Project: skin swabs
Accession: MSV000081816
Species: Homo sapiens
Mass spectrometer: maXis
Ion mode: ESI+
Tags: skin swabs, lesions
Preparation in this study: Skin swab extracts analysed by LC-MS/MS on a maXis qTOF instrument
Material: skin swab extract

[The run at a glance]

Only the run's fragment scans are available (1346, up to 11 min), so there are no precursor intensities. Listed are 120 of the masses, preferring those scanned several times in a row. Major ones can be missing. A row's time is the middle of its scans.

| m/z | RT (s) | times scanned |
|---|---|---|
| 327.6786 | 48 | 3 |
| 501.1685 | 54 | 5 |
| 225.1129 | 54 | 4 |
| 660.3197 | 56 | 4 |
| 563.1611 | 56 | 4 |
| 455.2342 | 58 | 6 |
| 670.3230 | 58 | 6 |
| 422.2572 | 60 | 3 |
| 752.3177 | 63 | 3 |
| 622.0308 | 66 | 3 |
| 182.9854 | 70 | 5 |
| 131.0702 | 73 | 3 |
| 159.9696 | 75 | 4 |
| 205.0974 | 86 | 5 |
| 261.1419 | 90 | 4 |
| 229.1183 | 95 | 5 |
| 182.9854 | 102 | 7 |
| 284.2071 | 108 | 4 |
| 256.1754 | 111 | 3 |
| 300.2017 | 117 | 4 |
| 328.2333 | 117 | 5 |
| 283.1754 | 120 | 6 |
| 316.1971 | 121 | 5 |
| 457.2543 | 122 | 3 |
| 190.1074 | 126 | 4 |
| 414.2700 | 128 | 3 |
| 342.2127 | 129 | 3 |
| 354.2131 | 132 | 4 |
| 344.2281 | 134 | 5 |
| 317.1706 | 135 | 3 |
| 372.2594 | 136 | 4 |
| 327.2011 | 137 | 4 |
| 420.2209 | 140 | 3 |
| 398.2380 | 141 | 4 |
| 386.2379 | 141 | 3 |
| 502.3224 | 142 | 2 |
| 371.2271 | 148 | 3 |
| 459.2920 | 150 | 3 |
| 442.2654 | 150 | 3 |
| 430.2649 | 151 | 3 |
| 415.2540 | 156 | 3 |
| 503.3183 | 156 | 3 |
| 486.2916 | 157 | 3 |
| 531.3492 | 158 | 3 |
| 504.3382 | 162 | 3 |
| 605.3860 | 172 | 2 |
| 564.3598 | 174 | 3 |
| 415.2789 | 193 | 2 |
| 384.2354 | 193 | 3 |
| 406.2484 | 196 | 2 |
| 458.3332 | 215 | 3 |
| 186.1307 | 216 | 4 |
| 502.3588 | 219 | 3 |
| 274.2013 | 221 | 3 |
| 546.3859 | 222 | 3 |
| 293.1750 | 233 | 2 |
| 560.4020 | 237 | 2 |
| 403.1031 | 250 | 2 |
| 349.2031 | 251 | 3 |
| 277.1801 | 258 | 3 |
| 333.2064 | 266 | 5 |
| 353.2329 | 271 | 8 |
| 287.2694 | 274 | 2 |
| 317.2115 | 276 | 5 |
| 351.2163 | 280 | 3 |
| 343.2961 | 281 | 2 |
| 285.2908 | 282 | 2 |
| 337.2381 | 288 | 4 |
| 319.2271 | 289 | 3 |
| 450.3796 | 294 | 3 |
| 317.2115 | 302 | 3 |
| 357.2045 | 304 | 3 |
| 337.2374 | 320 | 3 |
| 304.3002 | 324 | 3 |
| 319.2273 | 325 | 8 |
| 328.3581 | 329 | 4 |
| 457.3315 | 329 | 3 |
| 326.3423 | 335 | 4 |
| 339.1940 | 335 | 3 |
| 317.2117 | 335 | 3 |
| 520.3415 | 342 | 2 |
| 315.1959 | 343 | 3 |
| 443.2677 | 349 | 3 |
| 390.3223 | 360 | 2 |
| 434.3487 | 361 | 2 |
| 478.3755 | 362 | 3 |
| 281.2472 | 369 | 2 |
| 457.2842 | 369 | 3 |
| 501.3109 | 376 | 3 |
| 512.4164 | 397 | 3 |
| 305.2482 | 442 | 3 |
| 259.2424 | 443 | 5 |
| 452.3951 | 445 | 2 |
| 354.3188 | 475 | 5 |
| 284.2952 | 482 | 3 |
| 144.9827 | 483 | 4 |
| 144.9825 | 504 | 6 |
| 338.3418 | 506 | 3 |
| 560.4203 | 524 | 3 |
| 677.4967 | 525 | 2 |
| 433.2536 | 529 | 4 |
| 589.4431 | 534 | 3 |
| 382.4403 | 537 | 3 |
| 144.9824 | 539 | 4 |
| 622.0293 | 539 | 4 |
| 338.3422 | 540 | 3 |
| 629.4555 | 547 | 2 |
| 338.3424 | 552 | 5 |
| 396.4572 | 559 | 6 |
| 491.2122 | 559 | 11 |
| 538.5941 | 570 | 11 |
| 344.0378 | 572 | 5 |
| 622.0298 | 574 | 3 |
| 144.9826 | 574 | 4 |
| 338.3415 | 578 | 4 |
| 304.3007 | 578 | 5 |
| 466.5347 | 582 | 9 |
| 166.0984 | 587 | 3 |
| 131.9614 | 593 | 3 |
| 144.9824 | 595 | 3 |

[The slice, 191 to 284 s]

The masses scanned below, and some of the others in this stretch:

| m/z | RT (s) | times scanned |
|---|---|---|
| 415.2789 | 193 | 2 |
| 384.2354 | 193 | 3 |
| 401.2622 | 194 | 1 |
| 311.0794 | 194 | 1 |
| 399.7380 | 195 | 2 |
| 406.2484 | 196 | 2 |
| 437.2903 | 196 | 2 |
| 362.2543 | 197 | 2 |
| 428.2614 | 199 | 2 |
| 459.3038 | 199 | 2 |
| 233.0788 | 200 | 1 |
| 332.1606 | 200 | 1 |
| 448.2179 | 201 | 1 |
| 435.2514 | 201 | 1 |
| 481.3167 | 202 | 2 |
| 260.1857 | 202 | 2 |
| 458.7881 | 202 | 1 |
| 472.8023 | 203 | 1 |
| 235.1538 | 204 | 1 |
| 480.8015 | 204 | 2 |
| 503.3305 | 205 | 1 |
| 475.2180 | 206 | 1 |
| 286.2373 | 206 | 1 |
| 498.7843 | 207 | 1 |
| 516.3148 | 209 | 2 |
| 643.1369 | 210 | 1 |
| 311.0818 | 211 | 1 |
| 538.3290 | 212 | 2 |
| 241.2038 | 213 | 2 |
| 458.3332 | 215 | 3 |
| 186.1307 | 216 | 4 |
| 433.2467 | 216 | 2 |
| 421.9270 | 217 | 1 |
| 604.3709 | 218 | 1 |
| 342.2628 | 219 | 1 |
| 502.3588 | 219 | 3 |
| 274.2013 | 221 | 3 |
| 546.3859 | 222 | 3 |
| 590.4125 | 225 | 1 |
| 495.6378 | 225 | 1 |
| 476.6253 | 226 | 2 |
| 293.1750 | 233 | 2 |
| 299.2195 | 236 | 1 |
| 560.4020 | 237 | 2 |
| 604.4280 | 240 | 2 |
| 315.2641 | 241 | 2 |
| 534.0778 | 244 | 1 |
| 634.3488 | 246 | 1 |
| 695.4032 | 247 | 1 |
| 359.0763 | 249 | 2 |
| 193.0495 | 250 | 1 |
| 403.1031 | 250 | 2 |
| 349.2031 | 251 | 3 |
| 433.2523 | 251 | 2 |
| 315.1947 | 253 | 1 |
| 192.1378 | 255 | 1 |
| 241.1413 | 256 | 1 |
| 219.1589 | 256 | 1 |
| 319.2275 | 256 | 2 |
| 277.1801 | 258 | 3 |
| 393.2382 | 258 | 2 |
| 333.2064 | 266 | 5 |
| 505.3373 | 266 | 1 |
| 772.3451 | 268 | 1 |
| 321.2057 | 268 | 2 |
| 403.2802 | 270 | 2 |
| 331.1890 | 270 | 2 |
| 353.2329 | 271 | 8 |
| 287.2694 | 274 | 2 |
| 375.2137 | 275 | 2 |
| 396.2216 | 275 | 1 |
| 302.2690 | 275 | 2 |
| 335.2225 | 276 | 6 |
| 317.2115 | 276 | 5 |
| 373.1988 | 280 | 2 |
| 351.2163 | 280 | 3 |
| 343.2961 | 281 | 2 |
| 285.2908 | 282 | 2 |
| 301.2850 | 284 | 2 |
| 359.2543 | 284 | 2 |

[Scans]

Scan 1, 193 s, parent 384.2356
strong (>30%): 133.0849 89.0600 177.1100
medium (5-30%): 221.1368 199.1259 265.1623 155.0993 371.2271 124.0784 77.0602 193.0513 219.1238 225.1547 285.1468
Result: Ion C18H35NNaO6+, likely [M+Na]+ of C18H35NO6; structure open. This ion alone may not settle the call. Confidence 0.89.
Peak assignments: 77.0602 C3H9O2+ | 89.0600 C4H9O2+ | 133.0849 C6H13O3+ | 177.1100 C8H17O4+ | 219.1238 C10H19O5+ | 221.1368 C10H21O5+ | 265.1623 C12H25O6+

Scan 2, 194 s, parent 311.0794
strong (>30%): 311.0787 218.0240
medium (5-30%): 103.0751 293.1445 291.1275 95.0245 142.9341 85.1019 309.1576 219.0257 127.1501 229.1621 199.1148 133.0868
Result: Ion formula probably C12H15N4O4S+. This scan alone may not settle the call.

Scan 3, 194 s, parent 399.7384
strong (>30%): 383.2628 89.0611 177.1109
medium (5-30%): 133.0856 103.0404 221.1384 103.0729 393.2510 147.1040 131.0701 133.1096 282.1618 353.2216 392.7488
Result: By mass alone: 89.0611 C4H9O2+. Possible markers: 89.0611 (polyethylene glycol unit). No formula scored well. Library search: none.

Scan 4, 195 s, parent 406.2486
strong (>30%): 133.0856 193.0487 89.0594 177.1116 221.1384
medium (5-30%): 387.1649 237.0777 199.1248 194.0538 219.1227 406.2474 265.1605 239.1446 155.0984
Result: By mass alone: 89.0594 C4H9O2+. Possible markers: 89.0594 (polyethylene glycol unit). No formula scored well. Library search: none.

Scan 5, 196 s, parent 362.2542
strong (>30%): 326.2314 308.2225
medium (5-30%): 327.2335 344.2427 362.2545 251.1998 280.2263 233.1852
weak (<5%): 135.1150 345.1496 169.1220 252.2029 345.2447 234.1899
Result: Comes out with scan 1, and together they fit one molecule, C18H35NO6, as [M+Na]+ there and [M+H]+ here. The ion is then C18H36NO6+.
Peak assignments: 135.1150 C10H15+ | 169.1220 C10H17O2+ | 251.1998 C16H27O2+ | 280.2263 C17H30NO2+ | 308.2225 C18H30NO3+ loss of 3 H2O | 326.2314 C18H32NO4+ loss of 2 H2O | 344.2427 C18H34NO5+ loss of H2O | 362.2545 precursor
Structure candidates for C18H35NO6 [M+H]+, most likely first: 0.17 O=C(O)CNC(=O)CCCCCCCC(O)C(O)CCCCCCO (in silico) | 0.83 not listed

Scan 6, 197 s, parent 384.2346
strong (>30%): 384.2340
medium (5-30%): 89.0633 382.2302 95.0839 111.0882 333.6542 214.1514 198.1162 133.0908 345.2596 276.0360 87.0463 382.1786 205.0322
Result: The ion is C18H35NNaO6+. This ion alone may not settle the call.

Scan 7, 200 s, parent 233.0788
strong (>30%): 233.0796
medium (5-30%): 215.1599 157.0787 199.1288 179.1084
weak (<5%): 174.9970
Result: Ion formula probably C11H14NaO4+. This ion alone may not settle the call.

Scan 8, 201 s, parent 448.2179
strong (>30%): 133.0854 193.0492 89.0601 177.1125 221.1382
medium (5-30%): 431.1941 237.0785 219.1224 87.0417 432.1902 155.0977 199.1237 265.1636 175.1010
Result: Ion formula probably C20H34NO10+. Confidence 0.64.
Peak assignments: 89.0601 C4H9O2+ | 133.0854 C6H13O3+ | 177.1125 C8H17O4+ | 193.0492 C10H9O4+ | 219.1224 C10H19O5+ | 221.1382 C10H21O5+ | 265.1636 C12H25O6+ | 431.1941 C20H31O10+ loss of NH3 | 432.1902 C19H30NO10+ loss of CH4

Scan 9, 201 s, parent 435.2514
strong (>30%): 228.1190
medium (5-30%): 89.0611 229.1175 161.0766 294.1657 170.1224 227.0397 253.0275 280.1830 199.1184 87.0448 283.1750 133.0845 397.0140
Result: By mass alone: 89.0611 C4H9O2+, 87.0448 C4H7O2+. Possible markers: 89.0611 (polyethylene glycol unit). No formula scored well. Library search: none.

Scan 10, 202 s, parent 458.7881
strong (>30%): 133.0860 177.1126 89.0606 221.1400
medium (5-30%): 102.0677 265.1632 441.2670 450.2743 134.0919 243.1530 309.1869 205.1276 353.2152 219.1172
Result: By mass alone: 89.0606 C4H9O2+. Possible markers: 89.0606 (polyethylene glycol unit). No formula scored well. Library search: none.

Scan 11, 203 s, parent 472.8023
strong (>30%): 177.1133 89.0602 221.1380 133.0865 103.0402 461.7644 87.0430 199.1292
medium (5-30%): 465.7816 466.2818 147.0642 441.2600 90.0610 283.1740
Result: By mass alone: 89.0602 C4H9O2+, 87.0430 C4H7O2+. Possible markers: 89.0602 (polyethylene glycol unit). No formula scored well. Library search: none.

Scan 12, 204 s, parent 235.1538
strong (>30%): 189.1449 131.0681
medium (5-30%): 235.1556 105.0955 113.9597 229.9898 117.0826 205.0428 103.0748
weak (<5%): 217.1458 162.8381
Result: The ion is C11H23O5+. This scan alone may not settle the call.

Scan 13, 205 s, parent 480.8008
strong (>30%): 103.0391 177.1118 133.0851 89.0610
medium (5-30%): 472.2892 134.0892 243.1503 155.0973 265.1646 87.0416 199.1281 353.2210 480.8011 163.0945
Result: By mass alone: 89.0610 C4H9O2+. Possible markers: 89.0610 (polyethylene glycol unit). No formula scored well. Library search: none.

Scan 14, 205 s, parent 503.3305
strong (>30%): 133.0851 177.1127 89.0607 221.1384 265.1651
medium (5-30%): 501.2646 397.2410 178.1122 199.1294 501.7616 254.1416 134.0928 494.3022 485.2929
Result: Ion formula probably C30H47O6+. The call may need more than this one scan. Confidence 0.62.
Peak assignments: 265.1651 C12H25O6+
Structure candidates for C30H46O6 [M+H]+, most likely first: 0.08 CC1(C)CCC2(C(=O)O)CCC3(C)C(=CCC4C(C)(CC(=O)O)C(C(C)(C)C(=O)O)CCC43C)C2C1 | 0.04 Medicagenic acid, CC1(C)CCC2(C(=O)O)CCC3(C)C(=CCC4C5(C)CC(O)C(O)C(C)(C(=O)O)C5CCC43C)C2C1 | 0.88 not listed

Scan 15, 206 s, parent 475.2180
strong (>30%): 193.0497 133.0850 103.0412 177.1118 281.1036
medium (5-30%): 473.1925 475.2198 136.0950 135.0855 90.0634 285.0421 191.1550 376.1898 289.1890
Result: Ion formula probably C22H35O11+. This scan alone may not settle the call. Much of the strong signal is not assigned to this ion.

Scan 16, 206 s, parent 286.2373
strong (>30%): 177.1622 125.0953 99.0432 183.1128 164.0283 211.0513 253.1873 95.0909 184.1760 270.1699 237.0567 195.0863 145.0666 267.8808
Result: Formula candidates: C16H32NO3+, score 0.08. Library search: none.

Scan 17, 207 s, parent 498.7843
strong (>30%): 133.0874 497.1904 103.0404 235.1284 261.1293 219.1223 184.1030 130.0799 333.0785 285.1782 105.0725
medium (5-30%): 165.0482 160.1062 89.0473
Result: By mass alone: 160.1062 C6H14N3O2+. No formula scored well. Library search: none.

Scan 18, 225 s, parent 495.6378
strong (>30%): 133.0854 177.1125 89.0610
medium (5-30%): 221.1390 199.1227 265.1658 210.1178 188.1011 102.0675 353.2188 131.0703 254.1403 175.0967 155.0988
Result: By mass alone: 89.0610 C4H9O2+. Possible markers: 89.0610 (polyethylene glycol unit). No formula scored well. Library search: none.

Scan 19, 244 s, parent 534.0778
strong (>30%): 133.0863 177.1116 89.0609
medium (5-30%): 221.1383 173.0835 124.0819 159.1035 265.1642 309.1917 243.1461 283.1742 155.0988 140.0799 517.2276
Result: By mass alone: 89.0609 C4H9O2+. Possible markers: 89.0609 (polyethylene glycol unit). No formula scored well. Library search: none.

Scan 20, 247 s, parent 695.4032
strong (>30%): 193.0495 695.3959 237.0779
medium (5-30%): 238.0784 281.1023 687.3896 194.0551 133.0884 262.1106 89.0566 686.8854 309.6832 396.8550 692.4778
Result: No formula scored well. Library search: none.

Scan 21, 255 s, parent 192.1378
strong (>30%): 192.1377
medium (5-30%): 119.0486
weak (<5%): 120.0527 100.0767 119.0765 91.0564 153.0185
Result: Best structure, with high confidence: DEET, CCN(CC)C(=O)c1cccc(C)c1 (C12H17NO, [M+H]+). Confidence 0.91.
Peak assignments: 100.0767 C5H10NO+ from *C(=O)N(CC)CC | 119.0486 C8H7O+ from *C(=O)c1cccc(C)c1 | 192.1377 precursor
Structure candidates for C12H17NO [M+H]+, most likely first: 0.91 DEET, CCN(CC)C(=O)c1cccc(C)c1 | 0.09 not listed

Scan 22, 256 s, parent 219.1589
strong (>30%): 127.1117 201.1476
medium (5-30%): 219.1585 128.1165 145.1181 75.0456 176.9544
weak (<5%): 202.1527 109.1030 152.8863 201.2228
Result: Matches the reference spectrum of MG 8:0: C11H22O4, ion [M+H]+. The spectrum gives chain length, not branching or attachment site.
Peak assignments: 75.0456 C3H7O2+ | 127.1117 C8H15O+ loss of C3H8O3 | 201.1476 C11H21O3+ loss of H2O | 219.1585 precursor

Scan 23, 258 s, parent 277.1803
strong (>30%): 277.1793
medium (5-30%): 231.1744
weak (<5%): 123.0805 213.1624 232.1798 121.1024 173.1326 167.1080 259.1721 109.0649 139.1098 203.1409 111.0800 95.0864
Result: The ion is C17H25O3+. Confidence 1.00.
Peak assignments: 95.0864 C7H11+ | 109.0649 C7H9O+ | 111.0800 C7H11O+ | 121.1024 C9H13+ | 123.0805 C8H11O+ | 139.1098 C9H15O+ | 167.1080 C10H15O2+ | 173.1326 C13H17+ | 203.1409 C14H19O+ loss of C3H6O2 | 213.1624 C16H21+ loss of CH2O2 + H2O | 231.1744 C16H23O+ loss of CH2O2 | 277.1793 precursor

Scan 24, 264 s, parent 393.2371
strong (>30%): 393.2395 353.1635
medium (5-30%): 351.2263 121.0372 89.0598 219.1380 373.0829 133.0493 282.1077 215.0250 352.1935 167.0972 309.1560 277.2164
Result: Mass differences fit C2H2O to 351.2263. By mass alone: 89.0598 C4H9O2+. Possible markers: 89.0598 (polyethylene glycol unit). No formula scored well. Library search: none.

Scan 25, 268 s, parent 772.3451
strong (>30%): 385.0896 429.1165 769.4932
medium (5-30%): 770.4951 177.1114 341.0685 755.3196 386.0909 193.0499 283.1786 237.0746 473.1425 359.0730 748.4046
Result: Mass differences fit NH3 to 755.3196. No formula scored well. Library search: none.

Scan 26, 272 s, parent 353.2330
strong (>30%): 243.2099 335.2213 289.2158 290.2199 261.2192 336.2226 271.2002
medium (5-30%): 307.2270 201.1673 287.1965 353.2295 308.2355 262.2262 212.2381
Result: Ion C20H33O5+, likely [M+H]+ of C20H32O5; structure open. Confidence 0.92.
Peak assignments: 243.2099 C18H27+ | 261.2192 C18H29O+ loss of C2H4O4 | 289.2158 C19H29O2+ loss of CH2O2 + H2O | 307.2270 C19H31O3+ loss of CH2O2 | 335.2213 C20H31O4+ loss of H2O | 353.2295 precursor

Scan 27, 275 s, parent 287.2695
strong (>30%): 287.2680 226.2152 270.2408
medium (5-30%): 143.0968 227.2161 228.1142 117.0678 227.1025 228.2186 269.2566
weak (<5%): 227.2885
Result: Ion C16H35N2O2+, likely [M+H]+ of C16H34N2O2; structure open. Confidence 0.95.
Peak assignments: 226.2152 C14H28NO+ loss of C2H7NO | 269.2566 C16H33N2O+ loss of H2O | 270.2408 C16H32NO2+ loss of NH3 | 287.2680 precursor
Structure candidates for C16H34N2O2 [M+H]+, most likely first: 0.47 N-[2-(2-hydroxyethylamino)ethyl]dodecanamide, CCCCCCCCCCCC(=O)NCCNCCO | 0.05 N-(2-aminoethyl)-N-(2-hydroxyethyl)dodecanamide, CCCCCCCCCCCC(=O)N(CCN)CCO | 0.48 not listed

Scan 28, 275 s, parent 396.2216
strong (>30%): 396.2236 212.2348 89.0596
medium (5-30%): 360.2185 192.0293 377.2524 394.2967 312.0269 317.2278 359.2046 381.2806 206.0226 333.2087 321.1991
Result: By mass alone: 89.0596 C4H9O2+. Possible markers: 89.0596 (polyethylene glycol unit). Formula candidates: C21H34NO4S+, score 0.11. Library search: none.

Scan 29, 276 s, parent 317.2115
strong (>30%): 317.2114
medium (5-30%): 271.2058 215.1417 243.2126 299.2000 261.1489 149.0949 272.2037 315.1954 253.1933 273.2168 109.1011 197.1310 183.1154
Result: The ion is C20H29O3+. Confidence 0.99.
Peak assignments: 109.1011 C8H13+ | 149.0949 C10H13O+ | 183.1154 C14H15+ | 197.1310 C15H17+ | 215.1417 C15H19O+ | 243.2126 C18H27+ loss of C2H2O3 | 253.1933 C19H25+ loss of CH2O2 + H2O | 261.1489 C16H21O3+ loss of C4H8 | 271.2058 C19H27O+ loss of CH2O2 | 299.2000 C20H27O2+ loss of H2O | 317.2114 precursor

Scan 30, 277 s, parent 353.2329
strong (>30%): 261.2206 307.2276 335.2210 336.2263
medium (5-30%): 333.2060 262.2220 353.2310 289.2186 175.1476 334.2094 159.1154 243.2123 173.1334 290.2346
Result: The ion is C20H33O5+. Confidence 0.98.
Peak assignments: 159.1154 C12H15+ | 173.1334 C13H17+ | 175.1476 C13H19+ | 243.2123 C18H27+ | 261.2206 C18H29O+ loss of C2H4O4 | 289.2186 C19H29O2+ loss of CH2O2 + H2O | 307.2276 C19H31O3+ loss of CH2O2 | 335.2210 C20H31O4+ loss of H2O | 353.2310 precursor

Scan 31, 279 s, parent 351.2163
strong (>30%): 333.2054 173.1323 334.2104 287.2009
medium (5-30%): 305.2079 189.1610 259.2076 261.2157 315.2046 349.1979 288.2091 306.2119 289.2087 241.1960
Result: Ion C20H31O5+, likely [M+H]+ of C20H30O5; structure open. Confidence 0.89.
Peak assignments: 173.1323 C13H17+ | 241.1960 C18H25+ | 259.2076 C18H27O+ loss of C2H4O4 | 287.2009 C19H27O2+ loss of CH2O2 + H2O | 305.2079 C19H29O3+ loss of CH2O2 | 333.2054 C20H29O4+ loss of H2O

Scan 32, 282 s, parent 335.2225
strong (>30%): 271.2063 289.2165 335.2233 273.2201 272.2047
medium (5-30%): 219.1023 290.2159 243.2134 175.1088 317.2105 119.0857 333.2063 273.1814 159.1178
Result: The ion is C20H31O4+. Confidence 0.99.
Peak assignments: 119.0857 C9H11+ | 159.1178 C12H15+ | 219.1023 C13H15O3+ | 271.2063 C19H27O+ loss of CH2O2 + H2O | 273.1814 C18H25O2+ loss of C2H6O2 | 273.2201 C19H29O+ loss of CH2O3 | 289.2165 C19H29O2+ loss of CH2O2 | 317.2105 C20H29O3+ loss of H2O | 335.2233 precursor

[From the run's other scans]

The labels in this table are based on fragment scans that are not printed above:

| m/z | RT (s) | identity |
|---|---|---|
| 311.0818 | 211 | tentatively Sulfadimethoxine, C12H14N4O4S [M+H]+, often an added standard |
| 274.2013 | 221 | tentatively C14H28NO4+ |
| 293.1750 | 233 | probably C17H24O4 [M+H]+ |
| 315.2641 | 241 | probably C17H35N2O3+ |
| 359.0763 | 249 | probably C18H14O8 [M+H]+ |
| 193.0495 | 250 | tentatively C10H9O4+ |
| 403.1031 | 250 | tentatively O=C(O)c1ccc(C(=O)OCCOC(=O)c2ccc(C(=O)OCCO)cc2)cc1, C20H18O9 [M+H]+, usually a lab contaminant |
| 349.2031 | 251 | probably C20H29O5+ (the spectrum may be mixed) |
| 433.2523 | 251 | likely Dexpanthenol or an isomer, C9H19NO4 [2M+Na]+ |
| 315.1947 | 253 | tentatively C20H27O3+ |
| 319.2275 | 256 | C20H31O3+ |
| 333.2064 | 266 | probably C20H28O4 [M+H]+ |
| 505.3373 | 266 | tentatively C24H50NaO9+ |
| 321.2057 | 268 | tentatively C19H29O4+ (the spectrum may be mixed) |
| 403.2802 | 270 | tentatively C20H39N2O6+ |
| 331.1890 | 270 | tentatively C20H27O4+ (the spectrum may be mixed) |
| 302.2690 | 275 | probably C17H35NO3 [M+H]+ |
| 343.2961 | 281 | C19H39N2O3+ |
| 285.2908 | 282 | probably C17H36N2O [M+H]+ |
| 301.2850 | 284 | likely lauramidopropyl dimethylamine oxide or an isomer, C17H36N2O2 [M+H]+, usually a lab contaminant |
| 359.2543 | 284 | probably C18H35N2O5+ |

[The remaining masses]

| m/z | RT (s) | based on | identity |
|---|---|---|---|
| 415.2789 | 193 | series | probably a PEG-type polymer or detergent, in a series 44.026 Da apart in neutral mass |
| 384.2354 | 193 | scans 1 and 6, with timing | probably [M+Na]+ of the molecule that gives 362.2543 (C18H35NO6) |
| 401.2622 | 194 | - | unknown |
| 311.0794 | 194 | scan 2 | tentatively C12H15N4O4S+ |
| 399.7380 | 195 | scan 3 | unknown |
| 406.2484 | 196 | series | probably a PEG-type polymer or detergent, in a series 44.026 Da apart in neutral mass |
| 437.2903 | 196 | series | probably a PEG-type polymer or detergent, in a series 44.026 Da apart in neutral mass |
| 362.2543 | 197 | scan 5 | probably C18H35NO6 [M+H]+ |
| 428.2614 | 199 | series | probably a PEG-type polymer or detergent, in a series 44.026 Da apart in neutral mass |
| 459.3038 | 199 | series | probably a PEG-type polymer or detergent, in a series 44.026 Da apart in neutral mass |
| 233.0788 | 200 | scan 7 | tentatively C11H14NaO4+ |
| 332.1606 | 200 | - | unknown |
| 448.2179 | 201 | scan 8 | tentatively C20H34NO10+ |
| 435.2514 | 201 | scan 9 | unknown |
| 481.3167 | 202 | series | probably a PEG-type polymer or detergent, in a series 44.026 Da apart in neutral mass |
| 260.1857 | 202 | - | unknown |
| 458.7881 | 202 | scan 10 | unknown |
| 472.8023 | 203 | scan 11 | unknown |
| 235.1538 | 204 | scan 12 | probably C11H23O5+ |
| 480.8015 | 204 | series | probably a PEG-type polymer or detergent, in a series 44.026 Da apart in neutral mass |
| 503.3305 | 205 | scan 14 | tentatively C30H47O6+, in a PEG-type series, so probably a contaminant |
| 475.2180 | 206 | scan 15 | tentatively C22H35O11+ (the spectrum may be mixed) |
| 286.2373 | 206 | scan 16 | unknown |
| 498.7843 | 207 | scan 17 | unknown |
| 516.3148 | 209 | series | probably a PEG-type polymer or detergent, in a series 44.026 Da apart in neutral mass |
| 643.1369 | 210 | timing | probably [2M+Na]+ of the molecule that gives 311.0818 (tentatively Sulfadimethoxine), often an added standard |
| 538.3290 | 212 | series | probably a PEG-type polymer or detergent, in a series 44.026 Da apart in neutral mass |
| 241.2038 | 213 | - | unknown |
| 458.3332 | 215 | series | probably a PEG-type polymer or detergent, in a series 44.026 Da apart in neutral mass |
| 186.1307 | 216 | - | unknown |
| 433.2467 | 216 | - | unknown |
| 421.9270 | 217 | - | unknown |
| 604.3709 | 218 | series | probably a PEG-type polymer or detergent, in a series 44.026 Da apart in neutral mass |
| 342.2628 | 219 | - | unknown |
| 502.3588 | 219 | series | probably a PEG-type polymer or detergent, in a series 44.026 Da apart in neutral mass |
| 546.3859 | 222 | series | probably a PEG-type polymer or detergent, in a series 44.026 Da apart in neutral mass |
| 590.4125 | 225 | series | probably a PEG-type polymer or detergent, in a series 44.026 Da apart in neutral mass |
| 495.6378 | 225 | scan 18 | unknown |
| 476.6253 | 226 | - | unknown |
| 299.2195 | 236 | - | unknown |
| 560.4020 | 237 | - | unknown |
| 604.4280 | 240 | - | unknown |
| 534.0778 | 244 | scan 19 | unknown |
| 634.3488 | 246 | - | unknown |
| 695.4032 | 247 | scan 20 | unknown |
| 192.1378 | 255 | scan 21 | DEET, C12H17NO [M+H]+ |
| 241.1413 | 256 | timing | probably [M+Na]+ of the molecule that gives 219.1589 (putatively MG 8:0) |
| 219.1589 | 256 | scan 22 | putatively MG 8:0, C11H22O4 [M+H]+ |
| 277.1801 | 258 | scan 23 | C17H25O3+ |
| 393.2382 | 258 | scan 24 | unknown |
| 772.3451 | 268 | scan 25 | unknown |
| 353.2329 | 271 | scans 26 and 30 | probably C20H32O5 [M+H]+ |
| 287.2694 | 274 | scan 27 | probably C16H34N2O2 [M+H]+ |
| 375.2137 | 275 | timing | probably [M+Na]+ of the molecule that gives 353.2329 (C20H32O5) |
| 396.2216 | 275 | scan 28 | unknown |
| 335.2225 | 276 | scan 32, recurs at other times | C20H31O4+ (perhaps background, or a peak's tail) |
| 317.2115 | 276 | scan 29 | C20H29O3+ |
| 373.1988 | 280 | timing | probably [M+Na]+ of the molecule that gives 351.2163 (C20H30O5) |
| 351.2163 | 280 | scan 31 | probably C20H30O5 [M+H]+ |

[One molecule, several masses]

- At 197 s, 2 masses probably come from one molecule, C18H35NO6: 362.2543 [M+H]+ and 384.2354 [M+Na]+.
- At 211 s, 2 masses probably come from one molecule, tentatively Sulfadimethoxine (C12H14N4O4S), often an added standard: 311.0818 [M+H]+ and 643.1369 [2M+Na]+.
- At 256 s, 2 masses probably come from one molecule, putatively MG 8:0 (C11H22O4): 219.1589 [M+H]+ and 241.1413 [M+Na]+.
- At 271 s, 2 masses probably come from one molecule, C20H32O5: 353.2329 [M+H]+ and 375.2137 [M+Na]+.
- At 280 s, 2 masses probably come from one molecule, C20H30O5: 351.2163 [M+H]+ and 373.1988 [M+Na]+.